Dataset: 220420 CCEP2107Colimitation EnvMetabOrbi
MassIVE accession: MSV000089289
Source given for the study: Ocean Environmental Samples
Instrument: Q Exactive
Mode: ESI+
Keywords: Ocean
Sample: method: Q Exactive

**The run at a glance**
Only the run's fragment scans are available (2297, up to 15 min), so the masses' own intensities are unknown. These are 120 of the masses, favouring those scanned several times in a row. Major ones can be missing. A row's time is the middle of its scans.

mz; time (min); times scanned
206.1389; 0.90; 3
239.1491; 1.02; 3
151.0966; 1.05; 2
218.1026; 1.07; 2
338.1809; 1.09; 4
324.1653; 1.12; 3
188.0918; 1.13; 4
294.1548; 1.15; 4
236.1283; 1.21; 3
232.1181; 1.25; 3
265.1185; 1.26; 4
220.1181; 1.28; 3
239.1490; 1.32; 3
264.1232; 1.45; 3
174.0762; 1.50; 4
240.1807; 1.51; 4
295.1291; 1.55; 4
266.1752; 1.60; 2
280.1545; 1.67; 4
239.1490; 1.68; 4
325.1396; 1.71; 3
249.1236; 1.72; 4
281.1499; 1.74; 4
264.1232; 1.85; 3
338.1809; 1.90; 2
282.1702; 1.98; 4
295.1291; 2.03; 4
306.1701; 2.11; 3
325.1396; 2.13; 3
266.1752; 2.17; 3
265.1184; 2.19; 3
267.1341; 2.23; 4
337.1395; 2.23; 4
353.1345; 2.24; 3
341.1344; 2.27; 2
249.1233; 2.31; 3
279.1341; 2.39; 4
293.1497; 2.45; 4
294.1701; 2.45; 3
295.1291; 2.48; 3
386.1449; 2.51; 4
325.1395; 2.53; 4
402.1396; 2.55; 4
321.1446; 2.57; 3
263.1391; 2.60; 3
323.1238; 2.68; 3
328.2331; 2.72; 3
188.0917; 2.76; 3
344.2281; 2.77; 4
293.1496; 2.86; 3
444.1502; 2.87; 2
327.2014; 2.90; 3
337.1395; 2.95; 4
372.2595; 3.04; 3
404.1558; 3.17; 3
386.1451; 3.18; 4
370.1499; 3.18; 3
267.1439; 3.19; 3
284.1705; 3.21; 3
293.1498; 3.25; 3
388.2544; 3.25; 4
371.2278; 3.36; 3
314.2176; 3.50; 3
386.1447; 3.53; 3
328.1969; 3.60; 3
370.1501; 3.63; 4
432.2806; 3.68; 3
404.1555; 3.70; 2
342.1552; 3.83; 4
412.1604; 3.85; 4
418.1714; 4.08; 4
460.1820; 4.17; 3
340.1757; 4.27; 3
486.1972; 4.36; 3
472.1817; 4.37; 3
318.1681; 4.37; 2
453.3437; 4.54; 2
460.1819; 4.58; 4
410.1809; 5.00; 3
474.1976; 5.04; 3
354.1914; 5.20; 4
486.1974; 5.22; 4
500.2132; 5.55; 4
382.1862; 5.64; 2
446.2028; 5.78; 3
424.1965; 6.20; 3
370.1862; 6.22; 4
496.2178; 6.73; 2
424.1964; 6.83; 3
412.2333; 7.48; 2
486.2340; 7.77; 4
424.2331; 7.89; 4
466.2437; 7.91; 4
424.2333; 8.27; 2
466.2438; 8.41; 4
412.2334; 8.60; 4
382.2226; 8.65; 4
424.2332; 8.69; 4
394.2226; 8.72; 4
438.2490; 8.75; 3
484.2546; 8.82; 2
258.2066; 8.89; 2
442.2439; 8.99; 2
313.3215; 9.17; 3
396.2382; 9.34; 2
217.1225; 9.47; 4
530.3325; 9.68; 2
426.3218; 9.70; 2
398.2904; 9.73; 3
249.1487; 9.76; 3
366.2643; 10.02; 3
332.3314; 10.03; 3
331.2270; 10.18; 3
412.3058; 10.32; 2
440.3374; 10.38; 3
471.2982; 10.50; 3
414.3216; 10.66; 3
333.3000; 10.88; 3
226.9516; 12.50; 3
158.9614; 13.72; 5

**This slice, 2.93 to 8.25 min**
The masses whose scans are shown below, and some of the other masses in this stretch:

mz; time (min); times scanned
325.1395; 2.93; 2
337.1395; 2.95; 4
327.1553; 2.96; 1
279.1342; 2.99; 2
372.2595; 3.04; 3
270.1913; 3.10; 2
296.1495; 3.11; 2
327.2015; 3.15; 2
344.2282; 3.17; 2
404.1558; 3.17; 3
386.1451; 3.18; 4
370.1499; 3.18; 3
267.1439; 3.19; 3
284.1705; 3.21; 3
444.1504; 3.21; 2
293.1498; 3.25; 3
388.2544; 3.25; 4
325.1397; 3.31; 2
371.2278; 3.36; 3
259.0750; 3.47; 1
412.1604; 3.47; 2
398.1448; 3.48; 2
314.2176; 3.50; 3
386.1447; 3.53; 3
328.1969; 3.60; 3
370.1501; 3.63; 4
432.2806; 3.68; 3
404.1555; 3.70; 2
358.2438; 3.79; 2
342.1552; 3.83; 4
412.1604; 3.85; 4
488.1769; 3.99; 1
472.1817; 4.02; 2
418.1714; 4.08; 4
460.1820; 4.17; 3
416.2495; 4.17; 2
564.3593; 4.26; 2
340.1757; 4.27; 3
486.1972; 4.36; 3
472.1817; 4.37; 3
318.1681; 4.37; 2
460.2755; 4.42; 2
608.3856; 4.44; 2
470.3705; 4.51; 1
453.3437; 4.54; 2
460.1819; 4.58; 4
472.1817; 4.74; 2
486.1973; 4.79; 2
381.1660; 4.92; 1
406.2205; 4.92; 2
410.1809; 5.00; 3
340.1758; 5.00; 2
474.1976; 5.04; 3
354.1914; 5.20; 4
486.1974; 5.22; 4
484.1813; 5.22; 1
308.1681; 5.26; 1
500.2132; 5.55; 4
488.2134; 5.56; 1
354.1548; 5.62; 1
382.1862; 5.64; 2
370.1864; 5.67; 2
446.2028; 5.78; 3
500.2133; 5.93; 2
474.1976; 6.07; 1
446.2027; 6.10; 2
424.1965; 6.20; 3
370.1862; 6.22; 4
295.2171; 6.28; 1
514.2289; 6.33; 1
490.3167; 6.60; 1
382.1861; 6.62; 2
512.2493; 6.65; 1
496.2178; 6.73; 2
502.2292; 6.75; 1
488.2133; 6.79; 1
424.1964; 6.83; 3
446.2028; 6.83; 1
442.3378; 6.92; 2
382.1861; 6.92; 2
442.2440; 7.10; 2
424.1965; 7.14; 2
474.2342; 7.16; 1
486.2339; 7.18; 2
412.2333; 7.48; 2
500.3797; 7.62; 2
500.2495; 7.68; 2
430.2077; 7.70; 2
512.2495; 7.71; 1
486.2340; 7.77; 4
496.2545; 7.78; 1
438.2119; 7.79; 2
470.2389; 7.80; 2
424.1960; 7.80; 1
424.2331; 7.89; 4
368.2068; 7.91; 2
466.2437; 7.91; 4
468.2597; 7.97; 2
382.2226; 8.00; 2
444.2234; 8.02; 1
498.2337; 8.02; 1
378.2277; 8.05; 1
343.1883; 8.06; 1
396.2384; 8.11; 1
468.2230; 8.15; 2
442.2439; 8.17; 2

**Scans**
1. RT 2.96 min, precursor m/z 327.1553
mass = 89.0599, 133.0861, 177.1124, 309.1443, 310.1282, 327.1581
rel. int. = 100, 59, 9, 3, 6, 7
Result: Ion formula probably C15H23N2O6+.
Annotated peaks: 89.0599 C4H9O2+ | 133.0861 C6H13O3+ | 177.1124 C8H17O4+ | 310.1282 C15H20NO6+ | 327.1581 C15H23N2O6+ (precursor)

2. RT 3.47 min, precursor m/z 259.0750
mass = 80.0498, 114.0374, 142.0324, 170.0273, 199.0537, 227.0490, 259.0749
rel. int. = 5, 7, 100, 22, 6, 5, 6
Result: Ion C10H15N2O4S+, likely [M+H]+ of C10H14N2O4S; structure open. Class: Carboxylic acids and derivatives.
Annotated peaks: 80.0498 C5H6N+ | 114.0374 C5H8NS+ | 142.0324 C6H8NOS+ | 170.0273 C7H8NO2S+ | 199.0537 C8H11N2O2S+ | 227.0490 C9H11N2O3S+ | 259.0749 C10H15N2O4S+ (precursor)

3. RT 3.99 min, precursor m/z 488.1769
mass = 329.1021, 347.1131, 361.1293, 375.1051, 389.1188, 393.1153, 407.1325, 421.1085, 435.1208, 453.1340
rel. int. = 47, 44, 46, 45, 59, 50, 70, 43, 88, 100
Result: Ion formula C21H30NO12+; adduct and structure open.
Annotated peaks: 329.1021 C18H17O6+ | 347.1131 C18H19O7+ | 361.1293 C19H21O7+

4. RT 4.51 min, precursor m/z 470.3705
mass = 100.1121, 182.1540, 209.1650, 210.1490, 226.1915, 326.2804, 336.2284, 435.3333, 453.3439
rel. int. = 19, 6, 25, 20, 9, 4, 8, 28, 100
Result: Tentatively O=C1CCCCC(=O)NCCCCCCNC(=O)CCCCC(=O)NCCCCCCN1 (C24H44N4O4, [M+NH4]+). Class: Lactams.
Annotated peaks: 100.1121 C6H14N+ | 182.1540 C11H20NO+ | 209.1650 C12H21N2O+ | 210.1490 C12H20NO2+ | 226.1915 C12H24N3O+ | 326.2804 C18H36N3O2+ | 435.3333 C24H43N4O3+ | 453.3439 C24H45N4O4+
Candidates for C24H44N4O4 [M+NH4]+, with the chance of each: 0.68 O=C1CCCCC(=O)NCCCCCCNC(=O)CCCCC(=O)NCCCCCCN1 | 0.32 none of these

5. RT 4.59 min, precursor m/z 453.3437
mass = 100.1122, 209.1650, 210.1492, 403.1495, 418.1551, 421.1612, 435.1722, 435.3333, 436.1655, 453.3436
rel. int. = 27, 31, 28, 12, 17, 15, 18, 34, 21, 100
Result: Elutes with scan 4, and the two masses fit one molecule, C24H44N4O4, as [M+NH4]+ there and [M+H]+ here. So this ion is probably C24H45N4O4+.
Annotated peaks: 100.1122 C6H14N+ | 209.1650 C12H21N2O+ | 210.1492 C12H20NO2+ | 435.3333 C24H43N4O3+ | 453.3436 C24H45N4O4+ (precursor)

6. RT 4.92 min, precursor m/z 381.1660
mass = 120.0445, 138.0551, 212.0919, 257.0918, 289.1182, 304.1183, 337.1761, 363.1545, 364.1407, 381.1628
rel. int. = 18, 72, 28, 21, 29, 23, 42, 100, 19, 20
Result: Ion C18H25N2O7+, likely [M+H]+ of C18H24N2O7; structure open.
Annotated peaks: 120.0445 C7H6NO+ | 138.0551 C7H8NO2+ | 212.0919 C10H14NO4+ | 289.1182 C15H17N2O4+ | 304.1183 C16H18NO5+ | 337.1761 C17H25N2O5+ | 363.1545 C18H23N2O6+ | 364.1407 C18H22NO7+ | 381.1628 C18H25N2O7+ (precursor)

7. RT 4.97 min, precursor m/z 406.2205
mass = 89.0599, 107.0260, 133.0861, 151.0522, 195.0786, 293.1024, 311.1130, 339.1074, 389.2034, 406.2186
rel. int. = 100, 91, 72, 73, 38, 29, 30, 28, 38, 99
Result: Ion C16H37ClNO8+, likely [M+NH4]+ of C16H33ClO8; structure open. Class: Organooxygen compounds.
Annotated peaks: 89.0599 C4H9O2+ | 107.0260 C4H8ClO+ | 133.0861 C6H13O3+ | 151.0522 C6H12ClO2+ | 195.0786 C8H16ClO3+ | 406.2186 C16H37ClNO8+ (precursor)
Candidates for C16H33ClO8 [M+NH4]+, with the chance of each: 0.47 OCCOCCOCCOCCOCCOCCOCCOCCCl | 0.53 none of these

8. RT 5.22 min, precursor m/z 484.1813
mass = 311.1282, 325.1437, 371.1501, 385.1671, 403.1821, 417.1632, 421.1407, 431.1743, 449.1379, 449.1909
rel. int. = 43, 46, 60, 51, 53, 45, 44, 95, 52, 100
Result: Ion formula probably C22H30NO11+.
Annotated peaks: 311.1282 C19H19O4+ | 325.1437 C20H21O4+ | 371.1501 C21H23O6+ | 417.1632 C18H27NO10+•

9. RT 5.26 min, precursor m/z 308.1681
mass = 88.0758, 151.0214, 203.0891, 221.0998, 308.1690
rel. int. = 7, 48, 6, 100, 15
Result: Ion formula C17H26NO2S+; adduct and structure open.
Annotated peaks: 88.0758 C4H10NO+ | 151.0214 C8H7OS+ | 203.0891 C13H15S+ | 221.0998 C13H17OS+ | 308.1690 C17H26NO2S+ (precursor)

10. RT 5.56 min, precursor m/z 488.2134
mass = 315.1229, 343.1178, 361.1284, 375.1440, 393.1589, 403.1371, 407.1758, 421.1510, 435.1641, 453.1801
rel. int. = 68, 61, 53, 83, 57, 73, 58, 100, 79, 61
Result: Ion C22H34NO11+, likely [M+NH4]+ of C22H30O11; structure open.
Annotated peaks: 343.1178 C19H19O6+ | 361.1284 C19H21O7+ | 375.1440 C20H23O7+ | 421.1510 C21H25O9+ | 435.1641 C22H27O9+

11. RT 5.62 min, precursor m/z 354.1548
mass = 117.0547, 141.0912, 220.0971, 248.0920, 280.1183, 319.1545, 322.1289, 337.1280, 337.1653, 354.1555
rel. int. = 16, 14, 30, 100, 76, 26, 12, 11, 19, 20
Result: Ion formula C17H24NO7+; adduct and structure open.
Annotated peaks: 117.0547 C5H9O3+ | 141.0912 C8H13O2+ | 220.0971 C12H14NO3+ | 248.0920 C13H14NO4+ | 280.1183 C14H18NO5+ | 322.1289 C16H20NO6+ | 337.1280 C17H21O7+ | 354.1555 C17H24NO7+ (precursor)

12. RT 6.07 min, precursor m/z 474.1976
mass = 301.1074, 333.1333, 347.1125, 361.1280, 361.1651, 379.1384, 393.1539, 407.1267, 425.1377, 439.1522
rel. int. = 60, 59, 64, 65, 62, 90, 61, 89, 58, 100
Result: Ion C21H32NO11+, likely [M+NH4]+ of C21H28O11; structure open.
Annotated peaks: 333.1333 C18H21O6+ | 347.1125 C18H19O7+ | 361.1280 C19H21O7+ | 361.1651 C20H25O6+ | 379.1384 C19H23O8+ | 393.1539 C20H25O8+

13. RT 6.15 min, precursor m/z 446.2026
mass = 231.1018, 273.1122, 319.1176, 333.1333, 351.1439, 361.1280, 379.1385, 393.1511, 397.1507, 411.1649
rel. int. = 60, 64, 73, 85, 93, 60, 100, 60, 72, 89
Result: Ion C20H32NO10+, likely [M+NH4]+ of C20H28O10; structure open.
Annotated peaks: 231.1018 C14H15O3+ | 319.1176 C17H19O6+ | 333.1333 C18H21O6+ | 351.1439 C18H23O7+ | 361.1280 C19H21O7+ | 379.1385 C19H23O8+ | 397.1507 C19H25O9+ | 411.1649 C20H27O9+

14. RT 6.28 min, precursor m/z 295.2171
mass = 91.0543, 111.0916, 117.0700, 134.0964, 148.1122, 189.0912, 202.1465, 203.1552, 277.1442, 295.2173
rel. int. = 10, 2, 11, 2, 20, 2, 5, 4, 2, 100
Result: Ion formula C20H27N2+; adduct and structure open.
Annotated peaks: 91.0543 C7H7+ | 111.0916 C6H11N2+ | 117.0700 C9H9+ | 134.0964 C9H12N+ | 148.1122 C10H14N+ | 202.1465 C13H18N2+• | 203.1552 C13H19N2+ | 295.2173 C20H27N2+ (precursor)

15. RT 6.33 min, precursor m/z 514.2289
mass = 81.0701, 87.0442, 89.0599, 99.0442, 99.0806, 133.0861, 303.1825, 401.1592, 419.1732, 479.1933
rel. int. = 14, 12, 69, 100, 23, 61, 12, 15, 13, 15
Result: Ion C24H36NO11+, likely [M+NH4]+ of C24H32O11; structure open.
Annotated peaks: 81.0701 C6H9+ | 87.0442 C4H7O2+ | 89.0599 C4H9O2+ | 99.0442 C5H7O2+ | 99.0806 C6H11O+ | 133.0861 C6H13O3+ | 303.1825 C18H25NO3+• | 401.1592 C22H25O7+ | 479.1933 C24H31O10+

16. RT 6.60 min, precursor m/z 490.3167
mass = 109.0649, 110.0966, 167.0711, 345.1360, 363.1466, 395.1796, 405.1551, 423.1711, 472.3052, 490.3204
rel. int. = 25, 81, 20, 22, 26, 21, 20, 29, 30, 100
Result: Losses from the precursor: H2O to 472.3052. Low-mass fragments fit 110.0966 C7H12N+, 109.0649 C7H9O+.

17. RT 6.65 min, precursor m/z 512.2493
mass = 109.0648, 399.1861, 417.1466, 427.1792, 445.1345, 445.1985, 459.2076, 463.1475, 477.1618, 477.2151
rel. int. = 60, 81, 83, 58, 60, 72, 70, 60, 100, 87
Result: Ion formula probably C25H38NO10+.

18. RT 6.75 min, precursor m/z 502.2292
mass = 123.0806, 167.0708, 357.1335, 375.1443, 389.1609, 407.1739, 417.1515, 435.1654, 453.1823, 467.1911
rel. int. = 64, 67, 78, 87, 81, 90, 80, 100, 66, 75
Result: Ion formula C23H36NO11+; adduct and structure open.
Annotated peaks: 123.0806 C8H11O+ | 167.0708 C9H11O3+ | 357.1335 C20H21O6+ | 375.1443 C20H23O7+ | 389.1609 C21H25O7+ | 435.1654 C22H27O9+ | 467.1911 C23H31O10+

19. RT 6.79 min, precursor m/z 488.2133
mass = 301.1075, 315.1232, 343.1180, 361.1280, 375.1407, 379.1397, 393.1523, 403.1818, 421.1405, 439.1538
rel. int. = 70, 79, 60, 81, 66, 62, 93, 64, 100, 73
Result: Ion formula probably C22H34NO11+. This ion alone may not settle the call.

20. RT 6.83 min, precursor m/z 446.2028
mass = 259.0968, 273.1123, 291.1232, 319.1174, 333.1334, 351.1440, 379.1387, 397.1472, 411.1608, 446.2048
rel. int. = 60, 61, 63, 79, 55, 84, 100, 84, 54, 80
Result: Ion formula C20H32NO10+; adduct and structure open.
Annotated peaks: 319.1174 C17H19O6+ | 333.1334 C18H21O6+ | 351.1440 C18H23O7+ | 379.1387 C19H23O8+ | 446.2048 C20H32NO10+ (precursor)

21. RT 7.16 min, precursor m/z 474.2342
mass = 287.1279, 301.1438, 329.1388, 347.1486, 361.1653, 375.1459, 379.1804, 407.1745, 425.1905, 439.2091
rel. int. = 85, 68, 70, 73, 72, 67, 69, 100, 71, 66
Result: Ion C22H36NO10+, likely [M+NH4]+ of C22H32O10; structure open.

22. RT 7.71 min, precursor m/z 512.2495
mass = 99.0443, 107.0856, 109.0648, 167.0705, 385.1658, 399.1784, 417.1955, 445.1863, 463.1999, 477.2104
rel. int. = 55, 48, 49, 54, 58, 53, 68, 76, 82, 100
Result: Ion formula C25H38NO10+; adduct and structure open.
Annotated peaks: 99.0443 C5H7O2+ | 107.0856 C8H11+ | 109.0648 C7H9O+ | 167.0705 C9H11O3+ | 385.1658 C22H25O6+ | 445.1863 C24H29O8+

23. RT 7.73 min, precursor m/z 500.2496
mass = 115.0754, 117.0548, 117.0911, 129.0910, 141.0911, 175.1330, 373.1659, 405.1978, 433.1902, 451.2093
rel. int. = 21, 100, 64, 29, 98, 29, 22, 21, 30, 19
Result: Ion formula probably C24H38NO10+. This ion alone may not settle the call.
Annotated peaks: 115.0754 C6H11O2+ | 117.0548 C5H9O3+ | 117.0911 C6H13O2+ | 129.0910 C7H13O2+ | 141.0911 C8H13O2+ | 175.1330 C9H19O3+ | 373.1659 C21H25O6+

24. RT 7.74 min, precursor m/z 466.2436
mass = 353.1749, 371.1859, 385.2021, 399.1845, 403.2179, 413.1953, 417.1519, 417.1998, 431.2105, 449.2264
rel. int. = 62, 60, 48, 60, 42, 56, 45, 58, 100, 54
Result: Ion formula C24H36NO8+; adduct and structure open.
Annotated peaks: 353.1749 C22H25O4+ | 371.1859 C22H27O5+ | 385.2021 C23H29O5+ | 413.1953 C24H29O6+

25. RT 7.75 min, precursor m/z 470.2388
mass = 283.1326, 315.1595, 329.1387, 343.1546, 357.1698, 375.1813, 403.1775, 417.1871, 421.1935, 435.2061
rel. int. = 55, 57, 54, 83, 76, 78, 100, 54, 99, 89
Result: Ion C23H36NO9+, likely [M+NH4]+ of C23H32O9; structure open.

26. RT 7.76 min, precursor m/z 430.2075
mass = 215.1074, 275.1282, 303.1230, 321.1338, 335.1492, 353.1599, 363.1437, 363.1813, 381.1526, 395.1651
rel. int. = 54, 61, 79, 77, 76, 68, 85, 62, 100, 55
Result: Ion C20H32NO9+, likely [M+NH4]+ of C20H28O9; structure open.
Annotated peaks: 215.1074 C14H15O2+ | 303.1230 C17H19O5+ | 321.1338 C17H21O6+ | 335.1492 C18H23O6+ | 353.1599 C18H25O7+ | 363.1437 C19H23O7+

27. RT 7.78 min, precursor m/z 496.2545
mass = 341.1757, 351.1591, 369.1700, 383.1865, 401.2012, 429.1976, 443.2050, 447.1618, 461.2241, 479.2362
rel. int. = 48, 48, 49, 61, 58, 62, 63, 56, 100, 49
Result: Ion formula C25H38NO9+; adduct and structure open.
Annotated peaks: 351.1591 C22H23O4+ | 369.1700 C22H25O5+ | 383.1865 C23H27O5+

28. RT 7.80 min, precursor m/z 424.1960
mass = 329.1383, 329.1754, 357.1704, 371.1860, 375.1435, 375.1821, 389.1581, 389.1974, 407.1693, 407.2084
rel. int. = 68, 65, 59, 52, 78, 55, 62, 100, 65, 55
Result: Ion C21H30NO8+, likely [M+NH4]+ of C21H26O8; structure open.
Annotated peaks: 329.1383 C19H21O5+ | 329.1754 C20H25O4+ | 375.1435 C20H23O7+ | 407.1693 C21H27O8+

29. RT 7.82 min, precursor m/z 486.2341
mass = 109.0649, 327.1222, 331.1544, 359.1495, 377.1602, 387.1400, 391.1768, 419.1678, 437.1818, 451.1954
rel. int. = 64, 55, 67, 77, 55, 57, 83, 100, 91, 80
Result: Ion formula C23H36NO10+; adduct and structure open.
Annotated peaks: 109.0649 C7H9O+ | 359.1495 C20H23O6+ | 377.1602 C20H25O7+ | 391.1768 C21H27O7+ | 437.1818 C22H29O9+ | 451.1954 C23H31O9+

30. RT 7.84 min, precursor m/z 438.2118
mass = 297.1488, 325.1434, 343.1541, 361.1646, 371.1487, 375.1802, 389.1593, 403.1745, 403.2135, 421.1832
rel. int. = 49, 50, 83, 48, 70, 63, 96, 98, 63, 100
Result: Ion C22H32NO8+, likely [M+NH4]+ of C22H28O8; structure open. Class: Prenol lipids.
Annotated peaks: 297.1488 C19H21O3+ | 325.1434 C20H21O4+ | 343.1541 C20H23O5+ | 361.1646 C20H25O6+ | 371.1487 C21H23O6+ | 375.1802 C21H27O6+ | 389.1593 C21H25O7+ | 403.1745 C22H27O7+

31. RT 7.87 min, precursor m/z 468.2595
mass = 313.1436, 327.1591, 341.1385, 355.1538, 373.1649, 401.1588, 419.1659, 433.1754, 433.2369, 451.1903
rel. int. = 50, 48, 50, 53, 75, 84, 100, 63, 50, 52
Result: Ion formula C24H38NO8+; adduct and structure open. Much of the strong signal is not assigned to this ion.

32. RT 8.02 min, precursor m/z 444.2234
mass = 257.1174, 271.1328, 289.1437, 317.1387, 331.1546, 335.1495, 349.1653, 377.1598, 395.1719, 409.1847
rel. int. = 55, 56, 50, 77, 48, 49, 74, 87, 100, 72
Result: Ion formula C21H34NO9+; adduct and structure open.
Annotated peaks: 317.1387 C18H21O5+ | 331.1546 C19H23O5+ | 335.1495 C18H23O6+ | 349.1653 C19H25O6+ | 377.1598 C20H25O7+ | 409.1847 C21H29O8+

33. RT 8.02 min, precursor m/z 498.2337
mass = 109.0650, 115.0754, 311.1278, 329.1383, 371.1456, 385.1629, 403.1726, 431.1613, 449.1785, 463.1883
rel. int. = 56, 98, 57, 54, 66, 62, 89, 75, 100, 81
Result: Ion C24H36NO10+, likely [M+NH4]+ of C24H32O10; structure open. A better scan would help confirm this.
Annotated peaks: 109.0650 C7H9O+ | 115.0754 C6H11O2+

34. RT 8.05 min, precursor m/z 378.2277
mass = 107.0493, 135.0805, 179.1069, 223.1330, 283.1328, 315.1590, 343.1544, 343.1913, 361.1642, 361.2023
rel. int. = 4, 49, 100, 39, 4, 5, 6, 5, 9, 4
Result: [M+NH4]+ of C21H28O5; a weak lead is CC(C)(c1ccc(OCCO)cc1)c1ccc(OCCOCCO)cc1 or something close to it. Class: Benzene and substituted derivatives.
Annotated peaks: 135.0805 C9H11O+ | 179.1069 C11H15O2+ | 223.1330 C13H19O3+ | 315.1590 C19H23O4+ | 343.1913 C21H27O4+ | 361.2023 C21H29O5+
Candidates for C21H28O5 [M+NH4]+, with the chance of each: 0.24 CC(C)(c1ccc(OCCO)cc1)c1ccc(OCCOCCO)cc1 | 0.76 none of these

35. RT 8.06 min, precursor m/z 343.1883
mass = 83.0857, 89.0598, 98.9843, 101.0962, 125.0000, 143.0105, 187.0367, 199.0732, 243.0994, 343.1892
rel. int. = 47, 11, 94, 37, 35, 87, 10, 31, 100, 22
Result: Tentatively bis(2-butoxyethyl) 2-hydroxyethyl phosphate, CCCCOCCOP(=O)(OCCO)OCCOCCCC (C14H31O7P, [M+H]+). Class: Organic phosphoric acids and derivatives.
Annotated peaks: 83.0857 C6H11+ | 89.0598 C4H9O2+ | 98.9843 H4O4P+ | 101.0962 C6H13O+ | 125.0000 C2H6O4P+ | 143.0105 C2H8O5P+ | 187.0367 C4H12O6P+ | 199.0732 C6H16O5P+ | 243.0994 C8H20O6P+ | 343.1892 C14H32O7P+ (precursor)
Candidates for C14H31O7P [M+H]+, with the chance of each: 0.63 bis(2-butoxyethyl) 2-hydroxyethyl phosphate, CCCCOCCOP(=O)(OCCO)OCCOCCCC | 0.05 CCCCOCCOCCOP(=O)(O)OCCOCCCC (in silico) | 0.32 none of these

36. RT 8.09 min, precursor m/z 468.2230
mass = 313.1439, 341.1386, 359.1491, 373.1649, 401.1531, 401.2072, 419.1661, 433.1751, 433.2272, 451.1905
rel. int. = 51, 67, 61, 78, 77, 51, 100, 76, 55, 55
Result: Ion C23H34NO9+, likely [M+NH4]+ of C23H30O9; structure open.
Annotated peaks: 341.1386 C20H21O5+ | 359.1491 C20H23O6+ | 373.1649 C21H25O6+

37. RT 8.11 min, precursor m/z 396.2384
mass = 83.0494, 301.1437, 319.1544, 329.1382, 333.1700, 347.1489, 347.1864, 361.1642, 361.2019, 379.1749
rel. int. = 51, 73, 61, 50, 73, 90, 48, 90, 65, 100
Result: Ion C21H34NO6+, likely [M+NH4]+ of C21H30O6; structure open.
Annotated peaks: 83.0494 C5H7O+ | 301.1437 C18H21O4+ | 319.1544 C18H23O5+ | 333.1700 C19H25O5+ | 347.1864 C20H27O5+ | 361.2019 C21H29O5+

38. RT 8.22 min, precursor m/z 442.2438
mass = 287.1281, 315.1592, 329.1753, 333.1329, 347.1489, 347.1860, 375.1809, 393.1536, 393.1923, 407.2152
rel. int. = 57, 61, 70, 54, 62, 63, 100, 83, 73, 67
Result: Ion formula C22H36NO8+; adduct and structure open.

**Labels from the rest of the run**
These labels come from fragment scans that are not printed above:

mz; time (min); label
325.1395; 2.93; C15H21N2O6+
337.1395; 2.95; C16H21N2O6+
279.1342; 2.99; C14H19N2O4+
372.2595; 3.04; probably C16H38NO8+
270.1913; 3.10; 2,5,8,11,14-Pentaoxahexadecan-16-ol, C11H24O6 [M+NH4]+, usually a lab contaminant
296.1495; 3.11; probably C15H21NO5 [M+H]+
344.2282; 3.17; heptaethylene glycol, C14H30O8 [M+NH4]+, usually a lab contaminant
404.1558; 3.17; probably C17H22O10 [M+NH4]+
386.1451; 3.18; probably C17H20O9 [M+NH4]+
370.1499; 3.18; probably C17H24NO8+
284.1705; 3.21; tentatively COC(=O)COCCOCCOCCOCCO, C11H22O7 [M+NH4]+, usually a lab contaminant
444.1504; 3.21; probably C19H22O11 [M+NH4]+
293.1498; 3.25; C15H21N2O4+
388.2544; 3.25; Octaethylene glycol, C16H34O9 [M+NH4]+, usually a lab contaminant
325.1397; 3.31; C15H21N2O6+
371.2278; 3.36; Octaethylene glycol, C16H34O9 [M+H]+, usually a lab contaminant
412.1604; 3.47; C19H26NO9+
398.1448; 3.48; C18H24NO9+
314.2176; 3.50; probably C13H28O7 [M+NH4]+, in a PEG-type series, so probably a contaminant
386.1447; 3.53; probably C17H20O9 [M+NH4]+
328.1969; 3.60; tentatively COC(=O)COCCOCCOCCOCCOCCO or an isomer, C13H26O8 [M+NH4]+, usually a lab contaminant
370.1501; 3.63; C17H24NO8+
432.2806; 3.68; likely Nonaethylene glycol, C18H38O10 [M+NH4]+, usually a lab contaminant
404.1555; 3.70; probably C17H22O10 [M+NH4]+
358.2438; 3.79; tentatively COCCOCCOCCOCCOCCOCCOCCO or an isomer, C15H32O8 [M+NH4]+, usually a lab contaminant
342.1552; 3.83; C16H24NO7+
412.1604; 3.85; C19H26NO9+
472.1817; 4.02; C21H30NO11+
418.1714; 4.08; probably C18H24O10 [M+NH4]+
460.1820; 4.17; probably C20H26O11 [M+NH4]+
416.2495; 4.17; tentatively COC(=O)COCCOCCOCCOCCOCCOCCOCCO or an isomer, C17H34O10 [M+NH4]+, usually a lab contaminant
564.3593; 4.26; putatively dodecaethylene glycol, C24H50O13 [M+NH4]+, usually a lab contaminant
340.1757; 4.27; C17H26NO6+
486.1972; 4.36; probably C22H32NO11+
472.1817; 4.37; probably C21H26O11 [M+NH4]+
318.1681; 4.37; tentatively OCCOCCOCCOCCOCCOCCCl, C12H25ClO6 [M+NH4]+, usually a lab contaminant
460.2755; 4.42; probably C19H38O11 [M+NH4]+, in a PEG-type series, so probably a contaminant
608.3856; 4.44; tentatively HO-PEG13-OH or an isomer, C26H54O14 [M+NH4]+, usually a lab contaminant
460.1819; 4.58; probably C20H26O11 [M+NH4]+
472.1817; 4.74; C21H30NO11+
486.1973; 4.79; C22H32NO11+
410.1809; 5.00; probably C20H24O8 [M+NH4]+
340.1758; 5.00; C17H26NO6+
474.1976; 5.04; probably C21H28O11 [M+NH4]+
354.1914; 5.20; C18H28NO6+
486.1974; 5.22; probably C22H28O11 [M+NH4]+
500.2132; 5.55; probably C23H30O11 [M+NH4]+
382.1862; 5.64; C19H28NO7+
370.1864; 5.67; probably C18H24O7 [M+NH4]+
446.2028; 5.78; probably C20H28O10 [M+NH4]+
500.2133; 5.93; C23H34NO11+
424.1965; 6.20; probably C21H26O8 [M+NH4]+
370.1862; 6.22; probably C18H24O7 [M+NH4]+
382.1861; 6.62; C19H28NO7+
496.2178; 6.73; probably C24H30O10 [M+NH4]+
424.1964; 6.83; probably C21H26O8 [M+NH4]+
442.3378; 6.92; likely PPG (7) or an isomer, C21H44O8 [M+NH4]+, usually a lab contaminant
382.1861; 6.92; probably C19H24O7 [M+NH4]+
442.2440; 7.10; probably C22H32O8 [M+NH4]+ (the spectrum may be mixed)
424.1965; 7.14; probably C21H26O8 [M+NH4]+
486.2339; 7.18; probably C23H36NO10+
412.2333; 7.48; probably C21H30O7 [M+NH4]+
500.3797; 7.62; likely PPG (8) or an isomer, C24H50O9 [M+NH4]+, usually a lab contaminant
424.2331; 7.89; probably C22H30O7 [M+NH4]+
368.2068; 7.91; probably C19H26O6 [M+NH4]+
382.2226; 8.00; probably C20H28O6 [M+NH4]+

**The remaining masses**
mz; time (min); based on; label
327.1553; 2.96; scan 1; tentatively C15H23N2O6+
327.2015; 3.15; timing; probably [M+H]+ of the molecule that gives 344.2282 (heptaethylene glycol), usually a lab contaminant
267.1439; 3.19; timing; probably [M+H]+ of the molecule that gives 284.1705 (tentatively COC(=O)COCCOCCOCCOCCO), usually a lab contaminant
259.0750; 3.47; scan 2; probably C10H14N2O4S [M+H]+
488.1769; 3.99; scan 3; C21H30NO12+
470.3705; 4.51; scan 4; tentatively O=C1CCCCC(=O)NCCCCCCNC(=O)CCCCC(=O)NCCCCCCN1, C24H44N4O4 [M+NH4]+, usually a lab contaminant
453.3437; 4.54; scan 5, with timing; probably [M+H]+ of the molecule that gives 470.3705 (tentatively O=C1CCCCC(=O)NCCCCCCNC(=O)CCCCC(=O)NCCCCCCN1), usually a lab contaminant
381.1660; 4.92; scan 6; probably C18H24N2O7 [M+H]+
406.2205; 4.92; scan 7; probably C16H33ClO8 [M+NH4]+, in a PEG-type series, so probably a contaminant
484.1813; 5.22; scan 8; tentatively C22H30NO11+
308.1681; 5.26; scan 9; C17H26NO2S+
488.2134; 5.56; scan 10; probably C22H30O11 [M+NH4]+
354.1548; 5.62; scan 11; C17H24NO7+
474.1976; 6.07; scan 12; probably C21H28O11 [M+NH4]+
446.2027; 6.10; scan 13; probably C20H28O10 [M+NH4]+
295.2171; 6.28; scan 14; C20H27N2+
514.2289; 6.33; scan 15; probably C24H32O11 [M+NH4]+
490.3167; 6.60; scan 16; no label
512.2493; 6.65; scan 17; tentatively C25H38NO10+
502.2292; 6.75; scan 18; C23H36NO11+
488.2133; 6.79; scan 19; tentatively C22H34NO11+
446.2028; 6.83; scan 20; C20H32NO10+
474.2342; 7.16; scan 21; probably C22H32O10 [M+NH4]+
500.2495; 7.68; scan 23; tentatively C24H38NO10+
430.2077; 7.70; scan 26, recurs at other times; probably C20H28O9 [M+NH4]+ (perhaps background, or a peak's tail)
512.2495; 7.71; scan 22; C25H38NO10+
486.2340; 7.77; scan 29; C23H36NO10+
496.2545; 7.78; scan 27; C25H38NO9+
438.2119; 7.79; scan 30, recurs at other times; probably C22H28O8 [M+NH4]+ (perhaps background, or a peak's tail)
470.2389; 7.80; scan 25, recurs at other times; probably C23H32O9 [M+NH4]+ (perhaps background, or a peak's tail)
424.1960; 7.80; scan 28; probably C21H26O8 [M+NH4]+
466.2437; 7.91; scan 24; C24H36NO8+
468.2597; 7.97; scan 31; probably C24H38NO8+ (the spectrum may be mixed)
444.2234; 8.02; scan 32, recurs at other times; C21H34NO9+ (perhaps background, or a peak's tail)
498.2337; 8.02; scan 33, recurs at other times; probably C24H32O10 [M+NH4]+ (perhaps background, or a peak's tail)
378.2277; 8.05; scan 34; tentatively CC(C)(c1ccc(OCCO)cc1)c1ccc(OCCOCCO)cc1 or an isomer, C21H28O5 [M+NH4]+, usually a lab contaminant
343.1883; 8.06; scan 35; tentatively bis(2-butoxyethyl) 2-hydroxyethyl phosphate, C14H31O7P [M+H]+, usually a lab contaminant
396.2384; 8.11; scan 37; probably C21H30O6 [M+NH4]+
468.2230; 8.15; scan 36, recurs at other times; probably C23H30O9 [M+NH4]+ (perhaps background, or a peak's tail)
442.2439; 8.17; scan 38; probably C22H36NO8+

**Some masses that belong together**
- At 3.17 min, 2 masses probably come from one molecule, heptaethylene glycol (C14H30O8), usually a lab contaminant: 344.2282 [M+NH4]+ and 327.2015 [M+H]+.
- At 3.21 min, 2 masses probably come from one molecule, tentatively COC(=O)COCCOCCOCCOCCO (C11H22O7), usually a lab contaminant: 284.1705 [M+NH4]+ and 267.1439 [M+H]+.
- At 4.51 min, 2 masses probably come from one molecule, tentatively O=C1CCCCC(=O)NCCCCCCNC(=O)CCCCC(=O)NCCCCCCN1 (C24H44N4O4), usually a lab contaminant: 470.3705 [M+NH4]+ and 453.3437 [M+H]+.